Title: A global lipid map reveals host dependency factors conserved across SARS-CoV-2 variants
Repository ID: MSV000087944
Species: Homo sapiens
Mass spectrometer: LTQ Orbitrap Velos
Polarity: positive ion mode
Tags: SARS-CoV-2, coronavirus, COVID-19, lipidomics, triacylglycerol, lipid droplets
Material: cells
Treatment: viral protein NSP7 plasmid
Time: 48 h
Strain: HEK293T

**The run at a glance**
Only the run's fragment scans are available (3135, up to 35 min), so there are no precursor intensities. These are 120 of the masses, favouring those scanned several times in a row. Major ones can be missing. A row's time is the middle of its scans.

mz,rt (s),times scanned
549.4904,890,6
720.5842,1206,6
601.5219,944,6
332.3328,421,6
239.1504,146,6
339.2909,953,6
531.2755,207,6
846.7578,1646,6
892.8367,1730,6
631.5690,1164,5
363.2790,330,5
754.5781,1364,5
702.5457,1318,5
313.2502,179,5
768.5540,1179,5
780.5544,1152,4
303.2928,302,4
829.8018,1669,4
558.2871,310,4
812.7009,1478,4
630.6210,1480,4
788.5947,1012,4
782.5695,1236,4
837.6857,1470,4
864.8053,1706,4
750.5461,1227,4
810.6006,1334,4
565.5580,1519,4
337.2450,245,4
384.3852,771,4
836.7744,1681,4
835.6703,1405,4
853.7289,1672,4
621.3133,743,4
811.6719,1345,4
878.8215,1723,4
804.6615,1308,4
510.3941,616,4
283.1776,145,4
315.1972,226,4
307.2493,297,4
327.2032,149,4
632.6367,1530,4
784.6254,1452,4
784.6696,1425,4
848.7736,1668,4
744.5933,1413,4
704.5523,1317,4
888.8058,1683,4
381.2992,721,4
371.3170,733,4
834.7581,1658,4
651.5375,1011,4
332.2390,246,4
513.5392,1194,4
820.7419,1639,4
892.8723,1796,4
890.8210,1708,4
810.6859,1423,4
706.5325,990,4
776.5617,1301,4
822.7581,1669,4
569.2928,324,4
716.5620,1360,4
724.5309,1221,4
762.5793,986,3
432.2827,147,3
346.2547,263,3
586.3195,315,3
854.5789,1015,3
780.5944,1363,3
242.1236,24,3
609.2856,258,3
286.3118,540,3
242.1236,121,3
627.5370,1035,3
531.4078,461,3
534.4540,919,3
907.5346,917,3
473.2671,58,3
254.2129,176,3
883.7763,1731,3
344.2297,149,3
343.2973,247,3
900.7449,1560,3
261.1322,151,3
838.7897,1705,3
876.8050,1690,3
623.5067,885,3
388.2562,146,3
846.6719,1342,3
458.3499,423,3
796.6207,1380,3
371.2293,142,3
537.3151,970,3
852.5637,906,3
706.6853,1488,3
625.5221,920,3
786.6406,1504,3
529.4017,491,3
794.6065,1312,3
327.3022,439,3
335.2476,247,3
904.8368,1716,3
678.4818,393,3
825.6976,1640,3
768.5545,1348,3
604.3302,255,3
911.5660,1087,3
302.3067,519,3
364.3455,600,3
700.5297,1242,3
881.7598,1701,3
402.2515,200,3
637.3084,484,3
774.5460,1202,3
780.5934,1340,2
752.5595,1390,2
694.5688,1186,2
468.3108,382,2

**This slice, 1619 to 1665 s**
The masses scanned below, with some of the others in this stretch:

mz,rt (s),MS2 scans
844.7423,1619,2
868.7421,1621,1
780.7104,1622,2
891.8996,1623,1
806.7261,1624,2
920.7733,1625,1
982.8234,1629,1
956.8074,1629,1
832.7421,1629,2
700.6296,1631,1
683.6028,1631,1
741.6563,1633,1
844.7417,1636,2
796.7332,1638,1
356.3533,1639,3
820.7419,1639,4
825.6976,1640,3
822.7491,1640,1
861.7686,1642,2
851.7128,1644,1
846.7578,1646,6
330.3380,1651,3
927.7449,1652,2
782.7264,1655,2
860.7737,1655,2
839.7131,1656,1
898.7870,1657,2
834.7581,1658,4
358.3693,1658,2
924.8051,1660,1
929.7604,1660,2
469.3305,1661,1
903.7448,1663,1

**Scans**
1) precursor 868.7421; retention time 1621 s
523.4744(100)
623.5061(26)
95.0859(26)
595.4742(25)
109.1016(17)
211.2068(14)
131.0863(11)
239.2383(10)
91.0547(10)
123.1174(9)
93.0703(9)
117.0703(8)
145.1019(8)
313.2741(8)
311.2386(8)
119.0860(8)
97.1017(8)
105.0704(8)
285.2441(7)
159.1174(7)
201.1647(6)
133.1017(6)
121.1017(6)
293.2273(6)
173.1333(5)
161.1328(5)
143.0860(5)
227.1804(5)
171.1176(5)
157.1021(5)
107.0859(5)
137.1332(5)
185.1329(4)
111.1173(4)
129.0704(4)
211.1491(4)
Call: Lipid: TG 52:6 (C55H94O6, [M+NH4]+).
Peak assignments: 91.0547 C7H7+; 93.0703 C7H9+; 95.0859 C7H11+; 97.1017 C7H13+; 105.0704 C8H9+; 107.0859 C8H11+; 109.1016 C8H13+; 111.1173 C8H15+; 117.0703 C9H9+; 119.0860 C9H11+; 121.1017 C9H13+; 123.1174 C9H15+; 129.0704 C10H9+; 131.0863 C10H11+; 133.1017 C10H13+; 137.1332 C10H17+; 143.0860 C11H11+; 145.1019 C11H13+; 157.1021 C12H13+; 159.1174 C12H15+; 161.1328 C12H17+; 171.1176 C13H15+; 173.1333 C13H17+; 185.1329 C14H17+; 201.1647 C15H21+; 211.2068 C14H27O+; 227.1804 C17H23+; 239.2383 C16H31O+; 285.2441 C17H33O3+; 293.2273 C22H29+; 311.2386 C22H31O+; 523.4744 C33H63O4+; 595.4742 C39H63O4+; 623.5061 C41H67O4+

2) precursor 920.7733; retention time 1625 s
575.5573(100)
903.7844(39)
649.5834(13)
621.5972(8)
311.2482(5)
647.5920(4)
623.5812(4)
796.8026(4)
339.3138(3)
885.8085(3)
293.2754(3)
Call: Ion C59H102NO6+, likely [M+NH4]+ of C59H98O6; structure open. A better scan would help confirm this. Estimated probability 0.75.
Peak assignments: 575.5573 C42H71+; 623.5812 C43H75O2+; 649.5834 C44H75NO2+•

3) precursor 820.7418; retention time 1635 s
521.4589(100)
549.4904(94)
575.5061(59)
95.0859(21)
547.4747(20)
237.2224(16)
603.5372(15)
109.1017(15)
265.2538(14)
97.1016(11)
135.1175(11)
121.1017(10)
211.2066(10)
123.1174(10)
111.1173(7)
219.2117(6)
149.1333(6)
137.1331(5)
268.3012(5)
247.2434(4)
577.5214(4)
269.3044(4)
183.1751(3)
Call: Level 3: TG 48:2 | C51H94O6 | [M+NH4]+.
Peak assignments: 95.0859 C7H11+; 97.1016 C7H13+; 109.1017 C8H13+; 111.1173 C8H15+; 121.1017 C9H13+; 123.1174 C9H15+; 135.1175 C10H15+; 137.1331 C10H17+; 149.1333 C11H17+; 211.2066 C14H27O+; 219.2117 C16H27+; 237.2224 C16H29O+; 265.2538 C18H33O+; 268.3012 C18H38N+; 521.4589 C33H61O4+; 547.4747 C35H63O4+; 549.4904 C35H65O4+; 575.5061 C37H67O4+; 603.5372 C39H71O4+

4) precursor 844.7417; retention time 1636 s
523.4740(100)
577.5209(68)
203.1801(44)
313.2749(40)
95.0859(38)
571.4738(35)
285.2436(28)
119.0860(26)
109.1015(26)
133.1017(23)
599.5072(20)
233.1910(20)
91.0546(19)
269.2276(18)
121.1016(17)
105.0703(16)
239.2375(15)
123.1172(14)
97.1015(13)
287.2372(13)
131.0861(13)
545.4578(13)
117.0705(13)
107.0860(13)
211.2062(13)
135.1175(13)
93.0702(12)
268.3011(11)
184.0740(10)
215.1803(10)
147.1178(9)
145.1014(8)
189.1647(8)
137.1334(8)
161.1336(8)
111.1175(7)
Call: Lipid: TG 50:4 (C53H94O6, [M+NH4]+). Only the total of carbons and double bonds is known.
Peak assignments: 91.0546 C7H7+; 93.0702 C7H9+; 95.0859 C7H11+; 97.1015 C7H13+; 105.0703 C8H9+; 107.0860 C8H11+; 109.1015 C8H13+; 111.1175 C8H15+; 117.0705 C9H9+; 119.0860 C9H11+; 121.1016 C9H13+; 123.1172 C9H15+; 131.0861 C10H11+; 133.1017 C10H13+; 135.1175 C10H15+; 137.1334 C10H17+; 145.1014 C11H13+; 147.1178 C11H15+; 161.1336 C12H17+; 189.1647 C14H21+; 203.1801 C15H23+; 211.2062 C14H27O+; 215.1803 C16H23+; 233.1910 C16H25O+; 239.2375 C16H31O+; 268.3011 C18H38N+; 269.2276 C20H29+; 285.2436 C17H33O3+; 313.2749 C19H37O3+; 523.4740 C33H63O4+; 545.4578 C35H61O4+; 571.4738 C37H63O4+; 577.5209 C37H69O4+; 599.5072 C39H67O4+

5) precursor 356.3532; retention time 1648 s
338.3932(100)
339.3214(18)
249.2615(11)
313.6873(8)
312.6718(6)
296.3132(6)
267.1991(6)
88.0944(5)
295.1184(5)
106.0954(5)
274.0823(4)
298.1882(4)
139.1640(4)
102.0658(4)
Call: Ion formula probably C22H46NO2+. Much of the strong signal is not assigned to this ion.

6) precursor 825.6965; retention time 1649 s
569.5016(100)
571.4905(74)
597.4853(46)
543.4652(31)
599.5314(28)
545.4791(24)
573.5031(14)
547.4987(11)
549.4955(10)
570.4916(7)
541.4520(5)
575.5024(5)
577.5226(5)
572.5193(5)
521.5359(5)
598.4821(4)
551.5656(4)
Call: This mass peaks at the same time as that of scan 3, and the two masses fit one molecule, C51H94O6, as [M+NH4]+ there and [M+Na]+ here. That would make the ion C51H94NaO6+.

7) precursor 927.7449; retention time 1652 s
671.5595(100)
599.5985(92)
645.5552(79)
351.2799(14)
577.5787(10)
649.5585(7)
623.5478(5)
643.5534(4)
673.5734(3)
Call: Ion formula probably C59H100NaO6+.
Peak assignments: 599.5985 C38H79O4+; 671.5595 C41H76NaO5+

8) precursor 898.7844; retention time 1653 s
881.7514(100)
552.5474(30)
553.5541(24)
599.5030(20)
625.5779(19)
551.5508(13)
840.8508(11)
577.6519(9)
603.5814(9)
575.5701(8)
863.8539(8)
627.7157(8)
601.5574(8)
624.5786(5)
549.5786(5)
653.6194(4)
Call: Ion formula probably C57H102NO6+. The selected precursor is its M+2 isotope peak. Estimated probability 0.75.

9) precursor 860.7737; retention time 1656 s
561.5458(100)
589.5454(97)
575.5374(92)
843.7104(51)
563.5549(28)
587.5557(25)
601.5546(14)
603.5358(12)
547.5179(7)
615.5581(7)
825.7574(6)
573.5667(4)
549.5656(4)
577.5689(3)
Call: Ion formula probably C54H102NO6+.

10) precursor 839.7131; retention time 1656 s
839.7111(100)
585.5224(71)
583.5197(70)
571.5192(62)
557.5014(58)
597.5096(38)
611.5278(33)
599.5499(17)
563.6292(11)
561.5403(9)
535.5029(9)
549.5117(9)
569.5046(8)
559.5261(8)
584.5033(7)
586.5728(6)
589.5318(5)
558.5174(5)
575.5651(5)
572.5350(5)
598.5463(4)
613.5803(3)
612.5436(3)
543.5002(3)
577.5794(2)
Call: Ion formula probably C52H96NaO6+. This ion alone may not settle the call.

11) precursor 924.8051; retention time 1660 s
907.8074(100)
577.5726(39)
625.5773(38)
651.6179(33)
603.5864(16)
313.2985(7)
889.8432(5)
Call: Ion formula probably C59H106NO6+.

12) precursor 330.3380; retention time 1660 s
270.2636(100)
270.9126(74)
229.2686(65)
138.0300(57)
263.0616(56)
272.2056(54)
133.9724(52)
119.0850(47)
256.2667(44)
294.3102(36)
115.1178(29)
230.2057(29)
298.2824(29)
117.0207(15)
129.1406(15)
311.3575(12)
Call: Ion formula probably C20H44NO2+. Much of the strong signal is not assigned to this ion.

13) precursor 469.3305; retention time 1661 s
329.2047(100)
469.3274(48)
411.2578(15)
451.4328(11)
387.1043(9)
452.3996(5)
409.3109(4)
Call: Ion formula probably C28H46NaO4+. A better scan would help confirm this. Much of the strong signal is not assigned to this ion.

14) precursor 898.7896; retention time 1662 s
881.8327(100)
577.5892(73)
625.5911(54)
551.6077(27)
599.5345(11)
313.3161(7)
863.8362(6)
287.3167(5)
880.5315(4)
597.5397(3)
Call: Ion formula C57H104NO6+; adduct and structure open. A better scan would help confirm this.

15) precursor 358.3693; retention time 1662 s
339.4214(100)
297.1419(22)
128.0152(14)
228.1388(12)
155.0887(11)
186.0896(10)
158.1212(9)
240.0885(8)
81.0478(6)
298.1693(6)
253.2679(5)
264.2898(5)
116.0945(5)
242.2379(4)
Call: Ion formula probably C22H48NO2+. Much of the strong signal is not assigned to this ion.

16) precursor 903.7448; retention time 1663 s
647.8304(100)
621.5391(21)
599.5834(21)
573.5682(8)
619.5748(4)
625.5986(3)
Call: Ion formula C57H100NaO6+; adduct and structure open. A better scan would help confirm this.

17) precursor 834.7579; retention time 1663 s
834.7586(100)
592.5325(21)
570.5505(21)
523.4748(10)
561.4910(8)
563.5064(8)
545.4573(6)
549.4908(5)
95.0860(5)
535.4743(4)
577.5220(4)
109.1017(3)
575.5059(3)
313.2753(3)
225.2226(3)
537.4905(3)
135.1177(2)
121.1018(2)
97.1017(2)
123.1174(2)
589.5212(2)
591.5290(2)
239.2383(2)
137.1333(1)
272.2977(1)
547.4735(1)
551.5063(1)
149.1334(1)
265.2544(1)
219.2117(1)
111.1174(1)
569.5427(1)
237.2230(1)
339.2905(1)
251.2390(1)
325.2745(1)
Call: Ion formula probably C52H100NO6+. Estimated probability 0.58.
Peak assignments: 95.0860 C7H11+; 97.1017 C7H13+; 109.1017 C8H13+; 111.1174 C8H15+; 121.1018 C9H13+; 123.1174 C9H15+; 135.1177 C10H15+; 137.1333 C10H17+; 149.1334 C11H17+; 219.2117 C16H27+; 225.2226 C15H29O+; 237.2230 C16H29O+; 239.2383 C16H31O+; 265.2544 C18H33O+; 313.2753 C19H37O3+; 523.4748 C33H63O4+; 535.4743 C34H63O4+; 537.4905 C34H65O4+; 547.4735 C35H63O4+; 549.4908 C35H65O4+; 551.5063 C35H67O4+; 561.4910 C36H65O4+; 563.5064 C36H67O4+; 570.5505 C35H72NO4+; 575.5059 C37H67O4+; 577.5220 C37H69O4+; 589.5212 C38H69O4+; 592.5325 C37H70NO4+; 834.7586 C52H100NO6+ precursor

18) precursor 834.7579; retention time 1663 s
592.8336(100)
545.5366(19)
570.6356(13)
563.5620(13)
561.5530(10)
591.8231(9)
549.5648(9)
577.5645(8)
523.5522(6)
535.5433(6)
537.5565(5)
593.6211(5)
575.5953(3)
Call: Ion formula C52H100NO6+; adduct and structure open. A better scan would help confirm this. Much of the strong signal is not assigned to this ion.

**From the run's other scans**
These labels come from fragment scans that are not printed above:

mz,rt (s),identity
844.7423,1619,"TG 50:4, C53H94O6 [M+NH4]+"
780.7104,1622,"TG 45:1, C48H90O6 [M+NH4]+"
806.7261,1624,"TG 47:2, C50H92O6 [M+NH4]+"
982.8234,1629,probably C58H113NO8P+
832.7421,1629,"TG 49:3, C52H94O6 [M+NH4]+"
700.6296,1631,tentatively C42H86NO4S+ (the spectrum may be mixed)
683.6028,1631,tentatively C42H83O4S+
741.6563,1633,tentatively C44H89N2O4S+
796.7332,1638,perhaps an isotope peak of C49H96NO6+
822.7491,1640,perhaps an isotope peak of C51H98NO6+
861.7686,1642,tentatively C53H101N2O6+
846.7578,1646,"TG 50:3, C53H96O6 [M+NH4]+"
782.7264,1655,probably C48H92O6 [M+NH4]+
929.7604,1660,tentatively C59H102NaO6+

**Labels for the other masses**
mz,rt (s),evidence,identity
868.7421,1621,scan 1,"TG 52:6, C55H94O6 [M+NH4]+"
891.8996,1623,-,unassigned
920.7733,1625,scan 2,probably C59H98O6 [M+NH4]+
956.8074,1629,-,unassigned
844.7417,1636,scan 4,"TG 50:4, C53H94O6 [M+NH4]+"
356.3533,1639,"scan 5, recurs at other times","tentatively C22H46NO2+ (the spectrum may be mixed) (perhaps background, or a peak's tail)"
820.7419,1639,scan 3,"TG 48:2, C51H94O6 [M+NH4]+"
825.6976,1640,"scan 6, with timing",probably [M+Na]+ of the molecule that gives 820.7419 (TG 48:2)
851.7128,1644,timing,probably [M+Na]+ of the molecule that gives 846.7578 (TG 50:3)
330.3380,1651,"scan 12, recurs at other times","tentatively C20H44NO2+ (the spectrum may be mixed) (perhaps background, or a peak's tail)"
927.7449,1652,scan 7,tentatively C59H100NaO6+
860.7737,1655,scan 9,tentatively C54H102NO6+
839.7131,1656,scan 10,tentatively C52H96NaO6+
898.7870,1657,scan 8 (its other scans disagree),perhaps an isotope peak of C57H102NO6+
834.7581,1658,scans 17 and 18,tentatively C52H100NO6+
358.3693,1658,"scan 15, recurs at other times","tentatively C22H48NO2+ (the spectrum may be mixed) (perhaps background, or a peak's tail)"
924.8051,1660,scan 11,tentatively C59H106NO6+
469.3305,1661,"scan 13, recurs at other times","tentatively C28H46NaO4+ (the spectrum may be mixed) (perhaps background, or a peak's tail)"
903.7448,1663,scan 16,probably C57H100NaO6+

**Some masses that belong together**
- At 1639 s, 2 masses probably come from one molecule, TG 48:2 (C51H94O6): 820.7419 [M+NH4]+ and 825.6976 [M+Na]+.
- At 1646 s, 2 masses probably come from one molecule, TG 50:3 (C53H96O6): 846.7578 [M+NH4]+ and 851.7128 [M+Na]+.